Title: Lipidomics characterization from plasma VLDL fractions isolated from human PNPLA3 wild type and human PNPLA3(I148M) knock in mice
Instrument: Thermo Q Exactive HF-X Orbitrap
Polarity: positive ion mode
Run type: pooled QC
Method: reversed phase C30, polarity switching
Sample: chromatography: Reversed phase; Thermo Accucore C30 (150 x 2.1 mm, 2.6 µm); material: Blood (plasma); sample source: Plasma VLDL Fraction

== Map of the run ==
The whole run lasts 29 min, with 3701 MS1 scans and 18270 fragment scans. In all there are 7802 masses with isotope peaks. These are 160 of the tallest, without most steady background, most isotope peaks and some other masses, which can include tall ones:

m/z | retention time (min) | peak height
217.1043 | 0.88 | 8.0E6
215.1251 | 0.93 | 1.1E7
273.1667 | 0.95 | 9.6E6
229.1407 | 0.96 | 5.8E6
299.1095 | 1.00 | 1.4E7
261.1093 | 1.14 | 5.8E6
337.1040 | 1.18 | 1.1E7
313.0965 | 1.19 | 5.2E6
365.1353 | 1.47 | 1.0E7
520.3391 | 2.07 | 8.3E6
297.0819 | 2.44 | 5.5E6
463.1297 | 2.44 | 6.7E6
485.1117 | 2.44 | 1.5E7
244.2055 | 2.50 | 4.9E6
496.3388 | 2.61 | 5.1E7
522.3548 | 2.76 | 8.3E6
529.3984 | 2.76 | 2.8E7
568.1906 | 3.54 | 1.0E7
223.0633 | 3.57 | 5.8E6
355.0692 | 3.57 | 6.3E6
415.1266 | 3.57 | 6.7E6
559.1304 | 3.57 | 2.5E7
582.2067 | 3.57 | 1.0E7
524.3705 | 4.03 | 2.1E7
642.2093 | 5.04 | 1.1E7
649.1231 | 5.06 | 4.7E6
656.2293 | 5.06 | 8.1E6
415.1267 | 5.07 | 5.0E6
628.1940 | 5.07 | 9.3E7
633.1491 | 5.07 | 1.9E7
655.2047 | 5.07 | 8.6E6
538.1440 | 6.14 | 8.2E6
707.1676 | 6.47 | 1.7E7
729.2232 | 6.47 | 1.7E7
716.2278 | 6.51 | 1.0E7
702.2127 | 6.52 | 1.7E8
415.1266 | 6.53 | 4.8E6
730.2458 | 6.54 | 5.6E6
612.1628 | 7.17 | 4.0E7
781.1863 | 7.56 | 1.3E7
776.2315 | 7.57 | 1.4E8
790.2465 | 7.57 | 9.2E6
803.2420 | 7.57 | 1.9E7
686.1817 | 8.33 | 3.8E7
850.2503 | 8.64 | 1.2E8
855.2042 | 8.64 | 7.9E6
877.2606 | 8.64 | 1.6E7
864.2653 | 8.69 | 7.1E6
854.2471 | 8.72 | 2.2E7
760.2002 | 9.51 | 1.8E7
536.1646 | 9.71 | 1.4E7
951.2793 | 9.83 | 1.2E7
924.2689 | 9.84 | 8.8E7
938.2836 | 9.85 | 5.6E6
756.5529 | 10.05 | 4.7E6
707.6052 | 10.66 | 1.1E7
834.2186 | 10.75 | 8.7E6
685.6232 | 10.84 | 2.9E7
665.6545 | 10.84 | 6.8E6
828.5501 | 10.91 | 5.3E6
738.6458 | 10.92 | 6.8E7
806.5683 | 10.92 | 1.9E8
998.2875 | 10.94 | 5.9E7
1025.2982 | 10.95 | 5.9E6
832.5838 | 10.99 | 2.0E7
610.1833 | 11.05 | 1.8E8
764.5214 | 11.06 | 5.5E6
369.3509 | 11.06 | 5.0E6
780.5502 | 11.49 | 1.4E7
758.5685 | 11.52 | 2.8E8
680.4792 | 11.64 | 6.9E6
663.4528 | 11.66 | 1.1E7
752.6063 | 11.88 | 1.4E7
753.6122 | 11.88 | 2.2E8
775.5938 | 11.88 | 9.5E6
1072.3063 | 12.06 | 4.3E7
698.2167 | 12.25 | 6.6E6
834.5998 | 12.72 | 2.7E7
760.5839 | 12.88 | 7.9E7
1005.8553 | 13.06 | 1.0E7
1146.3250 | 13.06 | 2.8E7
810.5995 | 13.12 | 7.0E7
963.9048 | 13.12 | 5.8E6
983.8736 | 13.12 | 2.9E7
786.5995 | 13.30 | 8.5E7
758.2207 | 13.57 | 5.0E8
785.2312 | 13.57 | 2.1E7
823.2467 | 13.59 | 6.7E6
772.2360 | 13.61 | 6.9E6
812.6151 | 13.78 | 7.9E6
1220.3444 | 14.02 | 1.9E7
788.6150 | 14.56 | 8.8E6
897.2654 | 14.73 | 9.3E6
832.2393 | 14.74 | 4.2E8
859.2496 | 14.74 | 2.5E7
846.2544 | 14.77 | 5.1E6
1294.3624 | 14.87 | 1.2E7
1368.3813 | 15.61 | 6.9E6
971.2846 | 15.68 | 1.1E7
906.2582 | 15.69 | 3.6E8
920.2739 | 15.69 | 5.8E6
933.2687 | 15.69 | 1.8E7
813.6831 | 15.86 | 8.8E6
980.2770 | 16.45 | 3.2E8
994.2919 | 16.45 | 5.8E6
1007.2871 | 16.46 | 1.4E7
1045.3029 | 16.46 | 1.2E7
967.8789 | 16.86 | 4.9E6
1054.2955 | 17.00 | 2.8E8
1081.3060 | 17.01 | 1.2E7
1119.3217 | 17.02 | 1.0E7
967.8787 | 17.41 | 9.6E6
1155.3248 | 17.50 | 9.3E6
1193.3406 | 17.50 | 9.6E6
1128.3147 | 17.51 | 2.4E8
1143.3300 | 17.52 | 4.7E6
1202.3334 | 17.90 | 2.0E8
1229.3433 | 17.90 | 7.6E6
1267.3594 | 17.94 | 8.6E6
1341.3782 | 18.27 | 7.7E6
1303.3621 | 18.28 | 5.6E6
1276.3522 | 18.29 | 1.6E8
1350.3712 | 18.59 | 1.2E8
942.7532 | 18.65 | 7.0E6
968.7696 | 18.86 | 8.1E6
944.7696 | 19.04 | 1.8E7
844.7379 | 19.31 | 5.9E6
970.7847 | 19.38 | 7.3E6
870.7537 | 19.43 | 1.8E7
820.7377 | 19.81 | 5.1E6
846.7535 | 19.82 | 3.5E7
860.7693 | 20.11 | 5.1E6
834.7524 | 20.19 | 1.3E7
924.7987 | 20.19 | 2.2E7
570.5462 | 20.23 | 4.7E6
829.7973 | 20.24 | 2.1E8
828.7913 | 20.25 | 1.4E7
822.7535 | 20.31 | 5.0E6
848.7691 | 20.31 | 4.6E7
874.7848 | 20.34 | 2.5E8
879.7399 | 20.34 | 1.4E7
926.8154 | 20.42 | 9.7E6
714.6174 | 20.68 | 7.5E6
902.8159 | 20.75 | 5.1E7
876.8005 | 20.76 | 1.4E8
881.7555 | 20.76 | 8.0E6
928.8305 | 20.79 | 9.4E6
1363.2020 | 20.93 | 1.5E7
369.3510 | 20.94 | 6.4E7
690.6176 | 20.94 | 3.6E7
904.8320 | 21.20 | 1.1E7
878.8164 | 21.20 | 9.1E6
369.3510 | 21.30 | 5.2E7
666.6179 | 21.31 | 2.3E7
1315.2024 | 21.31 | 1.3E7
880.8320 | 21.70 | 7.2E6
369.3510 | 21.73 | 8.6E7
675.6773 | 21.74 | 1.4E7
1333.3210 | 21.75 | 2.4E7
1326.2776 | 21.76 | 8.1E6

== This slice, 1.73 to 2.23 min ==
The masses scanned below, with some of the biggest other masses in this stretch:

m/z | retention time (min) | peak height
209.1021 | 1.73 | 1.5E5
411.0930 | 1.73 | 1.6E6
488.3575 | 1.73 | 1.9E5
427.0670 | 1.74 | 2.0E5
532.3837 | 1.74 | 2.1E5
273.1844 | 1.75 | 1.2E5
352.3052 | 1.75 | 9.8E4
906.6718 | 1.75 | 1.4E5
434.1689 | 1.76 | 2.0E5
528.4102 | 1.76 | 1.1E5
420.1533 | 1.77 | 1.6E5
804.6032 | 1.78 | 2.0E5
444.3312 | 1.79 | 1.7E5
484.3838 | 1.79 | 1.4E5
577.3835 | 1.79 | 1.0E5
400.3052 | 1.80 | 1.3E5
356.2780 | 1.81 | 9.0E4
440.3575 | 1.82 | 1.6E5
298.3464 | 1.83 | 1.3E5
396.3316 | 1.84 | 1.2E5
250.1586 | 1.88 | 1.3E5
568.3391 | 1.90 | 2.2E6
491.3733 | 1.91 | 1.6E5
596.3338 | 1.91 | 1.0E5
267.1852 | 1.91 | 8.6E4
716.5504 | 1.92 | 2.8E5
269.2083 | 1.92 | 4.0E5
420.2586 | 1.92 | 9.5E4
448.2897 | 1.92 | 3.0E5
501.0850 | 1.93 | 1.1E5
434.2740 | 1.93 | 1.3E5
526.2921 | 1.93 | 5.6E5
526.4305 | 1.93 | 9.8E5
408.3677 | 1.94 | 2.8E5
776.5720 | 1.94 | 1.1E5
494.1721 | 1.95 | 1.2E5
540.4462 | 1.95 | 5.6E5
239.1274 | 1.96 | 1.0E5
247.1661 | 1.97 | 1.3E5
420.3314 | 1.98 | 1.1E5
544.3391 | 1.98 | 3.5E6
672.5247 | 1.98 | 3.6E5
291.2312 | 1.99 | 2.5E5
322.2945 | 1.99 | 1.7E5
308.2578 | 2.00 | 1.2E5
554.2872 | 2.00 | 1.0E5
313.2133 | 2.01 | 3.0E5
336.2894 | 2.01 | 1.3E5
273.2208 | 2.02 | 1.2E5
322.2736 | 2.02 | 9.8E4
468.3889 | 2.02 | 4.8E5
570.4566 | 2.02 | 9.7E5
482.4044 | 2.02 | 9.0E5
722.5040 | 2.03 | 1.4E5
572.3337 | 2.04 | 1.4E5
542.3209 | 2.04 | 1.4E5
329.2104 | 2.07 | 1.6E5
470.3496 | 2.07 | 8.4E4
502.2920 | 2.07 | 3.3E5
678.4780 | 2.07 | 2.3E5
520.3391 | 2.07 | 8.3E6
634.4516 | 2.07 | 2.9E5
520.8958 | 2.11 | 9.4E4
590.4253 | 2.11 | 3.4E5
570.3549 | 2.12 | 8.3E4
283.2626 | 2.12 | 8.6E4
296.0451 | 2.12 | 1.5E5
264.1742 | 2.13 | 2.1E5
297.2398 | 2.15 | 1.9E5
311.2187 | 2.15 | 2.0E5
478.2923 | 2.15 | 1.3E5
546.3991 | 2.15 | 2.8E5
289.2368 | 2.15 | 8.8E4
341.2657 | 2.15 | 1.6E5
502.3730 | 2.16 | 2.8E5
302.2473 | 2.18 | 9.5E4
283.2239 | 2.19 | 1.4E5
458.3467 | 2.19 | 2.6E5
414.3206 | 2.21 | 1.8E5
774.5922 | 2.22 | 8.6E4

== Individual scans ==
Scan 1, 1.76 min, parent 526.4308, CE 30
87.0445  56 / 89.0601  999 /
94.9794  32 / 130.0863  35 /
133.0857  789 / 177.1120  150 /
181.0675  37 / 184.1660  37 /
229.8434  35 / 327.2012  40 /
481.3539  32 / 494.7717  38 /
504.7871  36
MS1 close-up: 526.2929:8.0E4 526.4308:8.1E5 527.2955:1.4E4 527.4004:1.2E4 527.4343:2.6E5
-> C27H60NO8+; most likely C27H56O8 as [M+NH4]+. No structure assigned. Class: Organooxygen compounds.
Candidates for C27H56O8 [M+NH4]+, with the chance of each:
  0.19 CCCCCCCCCCCCCOCCOCCOCCOCCOCCOCCOCCO
  0.10 CCCCCCCCCCCC(C)OCCOCCOCCOCCOCCOCCOCCO (in silico)
  0.71 none of these

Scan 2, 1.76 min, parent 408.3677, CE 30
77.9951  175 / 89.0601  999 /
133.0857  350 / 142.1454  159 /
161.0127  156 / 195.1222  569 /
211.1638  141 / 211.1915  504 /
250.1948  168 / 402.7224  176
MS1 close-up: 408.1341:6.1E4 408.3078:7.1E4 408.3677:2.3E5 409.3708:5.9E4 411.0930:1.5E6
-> Tentative composition C22H50NO5+.
Candidates for C22H46O5 [M+NH4]+, with the chance of each:
  0.28 2-[2-[2-(2-tetradecoxyethoxy)ethoxy]ethoxy]ethanol, CCCCCCCCCCCCCCOCCOCCOCCOCCO
  0.72 none of these

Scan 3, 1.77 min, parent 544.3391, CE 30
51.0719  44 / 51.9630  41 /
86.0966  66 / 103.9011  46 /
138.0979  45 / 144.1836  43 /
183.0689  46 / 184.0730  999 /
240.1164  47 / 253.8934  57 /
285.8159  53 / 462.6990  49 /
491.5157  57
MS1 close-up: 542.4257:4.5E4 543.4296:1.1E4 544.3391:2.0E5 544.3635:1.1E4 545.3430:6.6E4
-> Fragments: 184.0730 C5H15NO4P+, 86.0966 C5H12N+. Tentative composition C28H51NO7P+. Class: Glycerophospholipids.

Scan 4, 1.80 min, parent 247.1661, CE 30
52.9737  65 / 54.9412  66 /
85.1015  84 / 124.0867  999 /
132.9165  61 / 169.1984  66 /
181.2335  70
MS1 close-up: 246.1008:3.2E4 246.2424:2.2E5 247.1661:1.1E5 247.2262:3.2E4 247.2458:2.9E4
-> Possibly a dimer of the ion at 124.0867. Fragments with one fitting formula: 124.0867 C6H10N3+, 85.1015 C6H13+. Tentative formulas, best first: C12H19N6+ 0.41.

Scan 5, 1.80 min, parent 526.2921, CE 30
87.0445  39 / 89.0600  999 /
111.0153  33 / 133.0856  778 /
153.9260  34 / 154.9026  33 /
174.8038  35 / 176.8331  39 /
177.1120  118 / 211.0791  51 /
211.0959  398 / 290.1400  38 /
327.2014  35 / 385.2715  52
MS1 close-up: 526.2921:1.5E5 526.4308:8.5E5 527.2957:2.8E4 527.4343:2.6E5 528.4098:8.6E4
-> Fragments with one fitting formula: 133.0856 C6H13O3+, 89.0600 C4H9O2+. Often a marker: 133.0856 (polyethylene glycol unit), 89.0600 (polyethylene glycol unit); isomers are possible. The spectrum may be mixed.

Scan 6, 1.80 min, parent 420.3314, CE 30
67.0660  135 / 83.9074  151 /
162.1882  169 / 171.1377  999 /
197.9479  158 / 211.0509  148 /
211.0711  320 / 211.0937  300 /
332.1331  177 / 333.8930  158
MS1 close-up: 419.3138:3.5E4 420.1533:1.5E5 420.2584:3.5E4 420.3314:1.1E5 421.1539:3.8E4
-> Tentative composition C22H46NO6+. Some main peaks are unassigned, so the spectrum may be mixed. The spectrum may be mixed.

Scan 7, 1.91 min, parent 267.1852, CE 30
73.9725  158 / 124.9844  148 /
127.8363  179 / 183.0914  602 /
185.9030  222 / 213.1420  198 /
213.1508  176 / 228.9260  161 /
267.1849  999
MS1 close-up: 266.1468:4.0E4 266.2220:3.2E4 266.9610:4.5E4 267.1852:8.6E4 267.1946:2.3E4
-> Tentative composition C18H23N2+. Another ion of the same compound would help confirm this. The spectrum may be mixed.

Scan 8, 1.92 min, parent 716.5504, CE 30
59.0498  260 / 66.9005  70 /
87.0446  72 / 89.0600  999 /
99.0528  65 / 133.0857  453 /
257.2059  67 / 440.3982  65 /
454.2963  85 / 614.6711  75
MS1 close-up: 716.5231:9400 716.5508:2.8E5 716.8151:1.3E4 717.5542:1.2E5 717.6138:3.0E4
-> C36H78NO12+; most likely C36H74O12 as [M+NH4]+. No structure assigned. Class: Organooxygen compounds.

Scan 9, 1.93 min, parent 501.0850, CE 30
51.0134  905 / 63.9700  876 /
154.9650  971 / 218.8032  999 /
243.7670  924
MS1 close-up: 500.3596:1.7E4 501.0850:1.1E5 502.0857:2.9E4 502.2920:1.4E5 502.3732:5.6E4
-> Likely inorganic or metal-containing ion.

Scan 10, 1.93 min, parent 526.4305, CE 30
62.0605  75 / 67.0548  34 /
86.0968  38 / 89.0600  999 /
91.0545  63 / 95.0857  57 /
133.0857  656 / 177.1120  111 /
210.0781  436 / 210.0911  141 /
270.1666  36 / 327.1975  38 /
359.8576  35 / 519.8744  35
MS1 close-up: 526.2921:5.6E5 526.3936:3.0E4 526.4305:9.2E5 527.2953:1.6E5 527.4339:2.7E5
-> C27H60NO8+; most likely C27H56O8 as [M+NH4]+. No structure assigned. Class: Organooxygen compounds.
Candidates for C27H56O8 [M+NH4]+, with the chance of each:
  0.19 CCCCCCCCCCCCCOCCOCCOCCOCCOCCOCCOCCO
  0.10 CCCCCCCCCCCC(C)OCCOCCOCCOCCOCCOCCOCCO (in silico)
  0.71 none of these

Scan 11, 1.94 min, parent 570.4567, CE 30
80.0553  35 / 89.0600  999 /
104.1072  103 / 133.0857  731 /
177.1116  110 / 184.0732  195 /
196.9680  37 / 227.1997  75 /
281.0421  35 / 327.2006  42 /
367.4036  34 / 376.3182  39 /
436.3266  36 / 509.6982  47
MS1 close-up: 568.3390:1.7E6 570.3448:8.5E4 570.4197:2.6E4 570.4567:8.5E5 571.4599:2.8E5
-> Fragments: 177.1116 C8H17O4+, 133.0857 C6H13O3+, 89.0600 C4H9O2+. C29H64NO9+; most likely C29H60O9 as [M+NH4]+. No structure assigned.
Candidates for C29H60O9 [M+NH4]+, with the chance of each:
  0.26 CCCCCCCCCCCC(C)OCCOCCOCCOCCOCCOCCOCCOCCO
  0.14 CCCCCCCCCCCCCOCCOCCOCCOCCOCCOCCOCCOCCO
  0.04 CCCCCCCCCCC(CC)OCCOCCOCCOCCOCCOCCOCCOCCO (in silico)
  0.03 CCCCCCC(CCCCCC)OCCOCCOCCOCCOCCOCCOCCOCCO (in silico)
  0.53 none of these

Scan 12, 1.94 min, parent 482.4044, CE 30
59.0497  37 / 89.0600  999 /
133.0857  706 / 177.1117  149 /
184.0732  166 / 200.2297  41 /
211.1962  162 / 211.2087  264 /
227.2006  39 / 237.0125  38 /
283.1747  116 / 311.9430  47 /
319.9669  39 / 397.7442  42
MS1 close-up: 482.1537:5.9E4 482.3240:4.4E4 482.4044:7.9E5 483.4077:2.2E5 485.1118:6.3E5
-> C25H56NO7+; most likely C25H52O7 as [M+NH4]+. No structure assigned. Class: Organooxygen compounds.

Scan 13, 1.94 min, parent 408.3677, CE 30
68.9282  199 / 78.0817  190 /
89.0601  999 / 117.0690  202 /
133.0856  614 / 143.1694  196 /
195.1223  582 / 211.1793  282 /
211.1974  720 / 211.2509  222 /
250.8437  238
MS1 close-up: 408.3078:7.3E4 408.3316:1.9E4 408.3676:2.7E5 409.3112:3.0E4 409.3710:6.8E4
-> C22H50NO5+; most likely C22H46O5 as [M+NH4]+. No structure assigned.

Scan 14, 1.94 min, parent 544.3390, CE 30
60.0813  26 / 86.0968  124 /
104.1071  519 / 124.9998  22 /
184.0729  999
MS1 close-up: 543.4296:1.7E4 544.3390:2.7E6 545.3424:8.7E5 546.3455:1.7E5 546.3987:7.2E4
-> Assigned product ions: 184.0729 C5H15NO4P+, 104.1071 C5H14NO+, 86.0968 C5H12N+. Fragments are those of a lysophosphatidylcholine. Mass fits LPC 20:4, C28H50NO7P, as [M+H]+. The chain is known only by its carbons and double bonds.

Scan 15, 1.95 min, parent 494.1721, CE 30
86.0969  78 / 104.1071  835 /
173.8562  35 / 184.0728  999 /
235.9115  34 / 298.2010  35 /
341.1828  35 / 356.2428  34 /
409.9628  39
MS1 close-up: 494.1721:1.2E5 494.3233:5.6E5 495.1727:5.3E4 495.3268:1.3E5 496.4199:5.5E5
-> Fragments with one fitting formula: 104.1071 C5H14NO+, 86.0969 C5H12N+. Often a marker: 104.1071 (choline); isomers are possible. The spectrum may be mixed.

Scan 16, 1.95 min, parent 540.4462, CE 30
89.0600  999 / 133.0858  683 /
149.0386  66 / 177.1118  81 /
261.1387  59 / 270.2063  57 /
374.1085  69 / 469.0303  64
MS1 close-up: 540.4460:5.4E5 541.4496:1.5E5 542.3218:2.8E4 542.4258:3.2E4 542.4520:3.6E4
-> Tentatively CCCCCCCCCCCCCCOCCOCCOCCOCCOCCOCCOCCO or a related isomer (C28H58O8, [M+NH4]+). Class: Organooxygen compounds.
Candidates for C28H58O8 [M+NH4]+, with the chance of each:
  0.35 CCCCCCCCCCCCCCOCCOCCOCCOCCOCCOCCOCCO
  0.65 none of these

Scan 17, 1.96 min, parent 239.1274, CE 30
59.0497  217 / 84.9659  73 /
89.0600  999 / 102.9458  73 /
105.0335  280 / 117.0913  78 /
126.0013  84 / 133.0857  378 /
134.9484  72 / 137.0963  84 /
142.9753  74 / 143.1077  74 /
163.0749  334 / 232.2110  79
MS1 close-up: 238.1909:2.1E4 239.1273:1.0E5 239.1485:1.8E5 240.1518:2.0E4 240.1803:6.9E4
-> Fragment formulas: 163.0749 C10H11O2+, 133.0857 C6H13O3+, 89.0600 C4H9O2+. C13H19O4+; most likely C13H18O4 as [M+H]+. No structure assigned. Class: Benzene and substituted derivatives.

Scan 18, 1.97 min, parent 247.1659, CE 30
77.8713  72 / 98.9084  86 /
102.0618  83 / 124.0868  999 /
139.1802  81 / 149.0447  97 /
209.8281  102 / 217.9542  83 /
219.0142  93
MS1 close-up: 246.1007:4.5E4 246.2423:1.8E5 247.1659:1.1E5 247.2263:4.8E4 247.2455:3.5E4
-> Possibly a dimer of the ion at 124.0868. Fragments with one fitting formula: 124.0868 C6H10N3+.

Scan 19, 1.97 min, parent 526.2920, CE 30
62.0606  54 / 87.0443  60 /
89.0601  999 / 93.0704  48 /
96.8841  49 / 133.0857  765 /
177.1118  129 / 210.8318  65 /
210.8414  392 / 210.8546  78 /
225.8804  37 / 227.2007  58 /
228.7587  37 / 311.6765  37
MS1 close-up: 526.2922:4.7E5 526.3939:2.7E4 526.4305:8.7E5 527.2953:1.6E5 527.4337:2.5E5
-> Fragments with one fitting formula: 133.0857 C6H13O3+, 89.0601 C4H9O2+, 87.0443 C4H7O2+, 62.0606 C2H8NO+. Often a marker: 133.0857 (polyethylene glycol unit), 89.0601 (polyethylene glycol unit); isomers are possible. The spectrum may be mixed.

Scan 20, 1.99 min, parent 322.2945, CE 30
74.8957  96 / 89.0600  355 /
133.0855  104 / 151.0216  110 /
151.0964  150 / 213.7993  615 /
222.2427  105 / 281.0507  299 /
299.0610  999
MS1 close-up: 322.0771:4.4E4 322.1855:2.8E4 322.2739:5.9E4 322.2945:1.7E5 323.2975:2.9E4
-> Fragments with one fitting formula: 151.0964 C6H15O4+, 89.0600 C4H9O2+. Often a marker: 89.0600 (polyethylene glycol unit); isomers are possible.

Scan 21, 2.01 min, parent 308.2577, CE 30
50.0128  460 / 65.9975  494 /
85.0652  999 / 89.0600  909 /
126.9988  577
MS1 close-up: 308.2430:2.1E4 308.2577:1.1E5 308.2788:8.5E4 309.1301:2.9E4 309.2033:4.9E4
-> Fragment formulas: 85.0652 C5H9O+, 65.9975 C3NO+. Tentative composition C19H34NO2+. The spectrum may be mixed.

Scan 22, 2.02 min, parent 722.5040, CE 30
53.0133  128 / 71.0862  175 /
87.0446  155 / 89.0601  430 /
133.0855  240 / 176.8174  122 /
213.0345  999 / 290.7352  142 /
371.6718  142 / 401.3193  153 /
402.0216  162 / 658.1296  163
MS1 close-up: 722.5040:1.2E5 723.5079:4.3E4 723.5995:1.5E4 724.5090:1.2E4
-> Tentative composition C37H72NO12+. This spectrum alone may not be enough to confirm it.
Candidates for C37H68O12 [M+NH4]+, with the chance of each:
  0.10 CCCCCCCCCc1ccc(OCCOCCOCCOCCOCCOCCOCCOCCOCCOCCOCCO)cc1
  0.90 none of these

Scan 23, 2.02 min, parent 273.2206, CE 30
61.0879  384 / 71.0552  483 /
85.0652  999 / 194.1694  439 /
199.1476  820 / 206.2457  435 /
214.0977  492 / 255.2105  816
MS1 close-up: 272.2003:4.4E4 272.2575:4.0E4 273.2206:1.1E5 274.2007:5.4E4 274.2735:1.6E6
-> Losses from the precursor: H2O to 255.2105. Assigned product ions: 255.2105 C19H27+, 199.1476 C15H19+, 85.0652 C5H9O+. Tentative composition C19H29O+.

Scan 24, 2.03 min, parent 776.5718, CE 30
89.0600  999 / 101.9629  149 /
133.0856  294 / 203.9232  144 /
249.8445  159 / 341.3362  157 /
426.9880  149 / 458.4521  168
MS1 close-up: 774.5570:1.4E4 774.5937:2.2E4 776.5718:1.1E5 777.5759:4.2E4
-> Fragments with one fitting formula: 133.0856 C6H13O3+, 89.0600 C4H9O2+. Often a marker: 133.0856 (polyethylene glycol unit), 89.0600 (polyethylene glycol unit); isomers are possible.

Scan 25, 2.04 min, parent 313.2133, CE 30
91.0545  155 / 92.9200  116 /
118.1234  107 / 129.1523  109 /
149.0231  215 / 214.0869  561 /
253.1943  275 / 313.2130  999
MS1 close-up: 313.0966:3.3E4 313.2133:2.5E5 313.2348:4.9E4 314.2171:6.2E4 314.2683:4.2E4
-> Fragments with one fitting formula: 91.0545 C7H7+. Often a marker: 91.0545 (benzyl or tropylium); isomers are possible.

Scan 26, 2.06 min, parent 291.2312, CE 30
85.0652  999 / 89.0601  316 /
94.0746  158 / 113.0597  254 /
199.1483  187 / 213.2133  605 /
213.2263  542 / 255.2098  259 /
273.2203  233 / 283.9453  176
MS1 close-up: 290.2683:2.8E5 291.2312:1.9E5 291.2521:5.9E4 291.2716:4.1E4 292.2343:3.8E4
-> Losses from the precursor: H2O to 273.2203, 2 H2O to 255.2098. Fragments: 113.0597 C6H9O2+, 85.0652 C5H9O+. Tentative composition C19H31O2+.

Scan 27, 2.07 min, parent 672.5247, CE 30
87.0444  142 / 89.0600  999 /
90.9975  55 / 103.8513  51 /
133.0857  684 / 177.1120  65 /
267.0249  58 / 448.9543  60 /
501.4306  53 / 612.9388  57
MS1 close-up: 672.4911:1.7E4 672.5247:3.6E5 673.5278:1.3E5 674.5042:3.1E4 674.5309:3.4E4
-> Fragments: 177.1120 C8H17O4+, 133.0857 C6H13O3+, 89.0600 C4H9O2+, 87.0444 C4H7O2+. C34H74NO11+; most likely C34H70O11 as [M+NH4]+. No structure assigned. Class: Organooxygen compounds.
Candidates for C34H70O11 [M+NH4]+, with the chance of each:
  0.28 CCCCCCCCCCCCCCOCCOCCOCCOCCOCCOCCOCCOCCOCCOCCO
  0.05 CCCCCCCCCCCCC(C)OCCOCCOCCOCCOCCOCCOCCOCCOCCOCCO (in silico)
  0.67 none of these

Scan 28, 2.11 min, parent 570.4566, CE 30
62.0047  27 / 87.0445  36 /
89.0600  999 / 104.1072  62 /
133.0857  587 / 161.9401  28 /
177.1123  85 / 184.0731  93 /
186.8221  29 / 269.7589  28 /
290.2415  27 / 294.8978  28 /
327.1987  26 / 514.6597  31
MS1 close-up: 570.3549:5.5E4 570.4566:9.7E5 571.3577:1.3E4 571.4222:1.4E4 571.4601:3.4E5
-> C29H64NO9+; most likely C29H60O9 as [M+NH4]+. No structure assigned. Class: Organooxygen compounds.
Candidates for C29H60O9 [M+NH4]+, with the chance of each:
  0.26 CCCCCCCCCCCC(C)OCCOCCOCCOCCOCCOCCOCCOCCO
  0.14 CCCCCCCCCCCCCOCCOCCOCCOCCOCCOCCOCCOCCO
  0.04 CCCCCCCCCCC(CC)OCCOCCOCCOCCOCCOCCOCCOCCO (in silico)
  0.03 CCCCCCC(CCCCCC)OCCOCCOCCOCCOCCOCCOCCOCCO (in silico)
  0.53 none of these

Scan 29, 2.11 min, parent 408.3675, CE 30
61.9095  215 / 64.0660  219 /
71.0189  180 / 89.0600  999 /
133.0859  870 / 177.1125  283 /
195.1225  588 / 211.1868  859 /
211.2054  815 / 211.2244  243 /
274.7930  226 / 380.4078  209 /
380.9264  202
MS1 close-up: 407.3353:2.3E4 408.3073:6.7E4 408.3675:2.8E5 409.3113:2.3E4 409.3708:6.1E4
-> Tentative composition C22H50NO5+. This spectrum alone may not be enough to confirm it.
Candidates for C22H46O5 [M+NH4]+, with the chance of each:
  0.19 2-[2-[2-(2-tetradecoxyethoxy)ethoxy]ethoxy]ethanol, CCCCCCCCCCCCCCOCCOCCOCCOCCO
  0.81 none of these

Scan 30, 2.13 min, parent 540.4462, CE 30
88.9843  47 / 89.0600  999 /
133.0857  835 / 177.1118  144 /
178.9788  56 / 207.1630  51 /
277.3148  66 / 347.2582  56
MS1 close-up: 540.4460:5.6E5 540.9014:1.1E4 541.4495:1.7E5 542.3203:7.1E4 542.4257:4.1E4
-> Tentatively CCCCCCCCCCCCCCOCCOCCOCCOCCOCCOCCOCCO or a related isomer (C28H58O8, [M+NH4]+). Class: Organooxygen compounds.
Candidates for C28H58O8 [M+NH4]+, with the chance of each:
  0.35 CCCCCCCCCCCCCCOCCOCCOCCOCCOCCOCCOCCO
  0.65 none of these

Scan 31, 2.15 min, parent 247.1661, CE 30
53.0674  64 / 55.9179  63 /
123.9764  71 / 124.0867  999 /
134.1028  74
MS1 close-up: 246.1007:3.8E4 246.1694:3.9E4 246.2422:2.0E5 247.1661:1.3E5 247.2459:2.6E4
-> Possibly a dimer of the ion at 124.0867. Fragments with one fitting formula: 124.0867 C6H10N3+. Tentative formulas, best first: C12H19N6+ 0.17.

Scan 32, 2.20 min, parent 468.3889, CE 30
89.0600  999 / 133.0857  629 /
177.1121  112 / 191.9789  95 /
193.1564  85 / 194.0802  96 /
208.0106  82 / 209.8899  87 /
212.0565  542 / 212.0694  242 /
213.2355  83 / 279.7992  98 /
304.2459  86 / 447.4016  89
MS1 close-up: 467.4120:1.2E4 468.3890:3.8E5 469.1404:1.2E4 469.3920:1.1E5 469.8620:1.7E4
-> Tentative composition C24H54NO7+. This spectrum alone may not be enough to confirm it.
Candidates for C24H50O7 [M+NH4]+, with the chance of each:
  0.11 CCCCCCCCCCOCC(C)OCC(C)OCCOCCOCCOCCO (in silico)
  0.89 none of these

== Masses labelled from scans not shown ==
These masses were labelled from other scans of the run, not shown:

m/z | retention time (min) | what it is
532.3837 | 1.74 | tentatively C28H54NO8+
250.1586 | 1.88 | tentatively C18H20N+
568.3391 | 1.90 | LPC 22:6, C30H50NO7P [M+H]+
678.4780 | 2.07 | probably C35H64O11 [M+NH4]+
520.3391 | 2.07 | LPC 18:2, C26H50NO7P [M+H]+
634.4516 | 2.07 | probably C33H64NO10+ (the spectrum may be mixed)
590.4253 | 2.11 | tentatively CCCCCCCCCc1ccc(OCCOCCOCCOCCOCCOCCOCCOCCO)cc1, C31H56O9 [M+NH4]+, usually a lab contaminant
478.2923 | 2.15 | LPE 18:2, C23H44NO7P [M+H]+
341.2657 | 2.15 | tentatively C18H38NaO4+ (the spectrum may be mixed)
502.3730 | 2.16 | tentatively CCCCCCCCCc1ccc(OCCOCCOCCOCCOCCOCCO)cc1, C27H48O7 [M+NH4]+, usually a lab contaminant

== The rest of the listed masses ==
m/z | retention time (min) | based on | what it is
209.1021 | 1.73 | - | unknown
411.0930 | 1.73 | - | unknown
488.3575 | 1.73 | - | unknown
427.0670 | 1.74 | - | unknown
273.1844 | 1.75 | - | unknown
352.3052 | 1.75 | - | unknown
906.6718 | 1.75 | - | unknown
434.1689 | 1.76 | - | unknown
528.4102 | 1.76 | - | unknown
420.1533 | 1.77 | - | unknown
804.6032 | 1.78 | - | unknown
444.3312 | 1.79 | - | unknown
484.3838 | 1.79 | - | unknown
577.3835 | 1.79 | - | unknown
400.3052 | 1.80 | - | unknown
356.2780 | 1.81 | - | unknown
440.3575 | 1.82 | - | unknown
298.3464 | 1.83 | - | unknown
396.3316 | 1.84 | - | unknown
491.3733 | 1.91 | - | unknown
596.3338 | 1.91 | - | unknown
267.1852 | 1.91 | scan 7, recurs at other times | tentatively C18H23N2+ (the spectrum may be mixed) (perhaps background, or a peak's tail)
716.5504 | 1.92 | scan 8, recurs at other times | probably C36H74O12 [M+NH4]+ (perhaps background, or a peak's tail)
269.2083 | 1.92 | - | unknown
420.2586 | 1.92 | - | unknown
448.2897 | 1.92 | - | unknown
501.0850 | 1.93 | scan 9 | probably an inorganic or metal-containing ion
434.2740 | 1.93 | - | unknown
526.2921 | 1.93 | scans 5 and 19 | unknown
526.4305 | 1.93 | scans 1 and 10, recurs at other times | probably C27H56O8 [M+NH4]+ (perhaps background, or a peak's tail)
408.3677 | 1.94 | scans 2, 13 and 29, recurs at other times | probably C22H46O5 [M+NH4]+ (perhaps background, or a peak's tail)
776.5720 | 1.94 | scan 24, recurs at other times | unknown (perhaps background, or a peak's tail)
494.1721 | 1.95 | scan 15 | unknown
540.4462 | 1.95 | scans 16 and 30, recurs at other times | tentatively CCCCCCCCCCCCCCOCCOCCOCCOCCOCCOCCOCCO or an isomer, C28H58O8 [M+NH4]+, usually a lab contaminant (perhaps background, or a peak's tail)
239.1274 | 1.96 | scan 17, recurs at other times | probably C13H18O4 [M+H]+ (perhaps background, or a peak's tail)
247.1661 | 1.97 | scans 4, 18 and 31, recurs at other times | unknown (perhaps background, or a peak's tail)
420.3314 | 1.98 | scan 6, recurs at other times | tentatively C22H46NO6+ (the spectrum may be mixed) (perhaps background, or a peak's tail)
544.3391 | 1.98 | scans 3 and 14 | LPC 20:4, C28H50NO7P [M+H]+
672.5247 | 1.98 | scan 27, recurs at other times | probably C34H70O11 [M+NH4]+ (perhaps background, or a peak's tail)
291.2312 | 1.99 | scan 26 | tentatively C19H31O2+
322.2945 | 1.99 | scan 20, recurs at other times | unknown (perhaps background, or a peak's tail)
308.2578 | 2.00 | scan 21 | tentatively C19H34NO2+ (the spectrum may be mixed)
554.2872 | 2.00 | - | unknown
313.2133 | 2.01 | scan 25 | unknown
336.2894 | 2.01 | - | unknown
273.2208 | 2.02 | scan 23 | tentatively C19H29O+
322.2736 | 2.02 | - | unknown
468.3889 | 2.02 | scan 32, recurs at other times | tentatively C24H54NO7+ (perhaps background, or a peak's tail)
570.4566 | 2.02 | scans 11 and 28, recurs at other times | probably C29H60O9 [M+NH4]+ (perhaps background, or a peak's tail)
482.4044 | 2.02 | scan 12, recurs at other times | probably C25H52O7 [M+NH4]+ (perhaps background, or a peak's tail)
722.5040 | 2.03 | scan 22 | tentatively C37H72NO12+
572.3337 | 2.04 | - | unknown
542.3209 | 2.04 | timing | probably [M+Na]+ of the molecule that gives 520.3391 (LPC 18:2)
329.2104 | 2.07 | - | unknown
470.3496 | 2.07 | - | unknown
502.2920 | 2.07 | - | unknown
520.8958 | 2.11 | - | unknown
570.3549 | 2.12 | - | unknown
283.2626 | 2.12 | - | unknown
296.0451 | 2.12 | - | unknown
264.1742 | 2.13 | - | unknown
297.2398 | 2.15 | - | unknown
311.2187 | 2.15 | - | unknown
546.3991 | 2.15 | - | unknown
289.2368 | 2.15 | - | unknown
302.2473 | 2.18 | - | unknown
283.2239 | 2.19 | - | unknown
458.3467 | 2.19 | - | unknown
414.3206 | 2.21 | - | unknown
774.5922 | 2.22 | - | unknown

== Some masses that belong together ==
- At 2.07 min, 2 masses probably come from one molecule, LPC 18:2 (C26H50NO7P): 520.3391 [M+H]+ and 542.3209 [M+Na]+.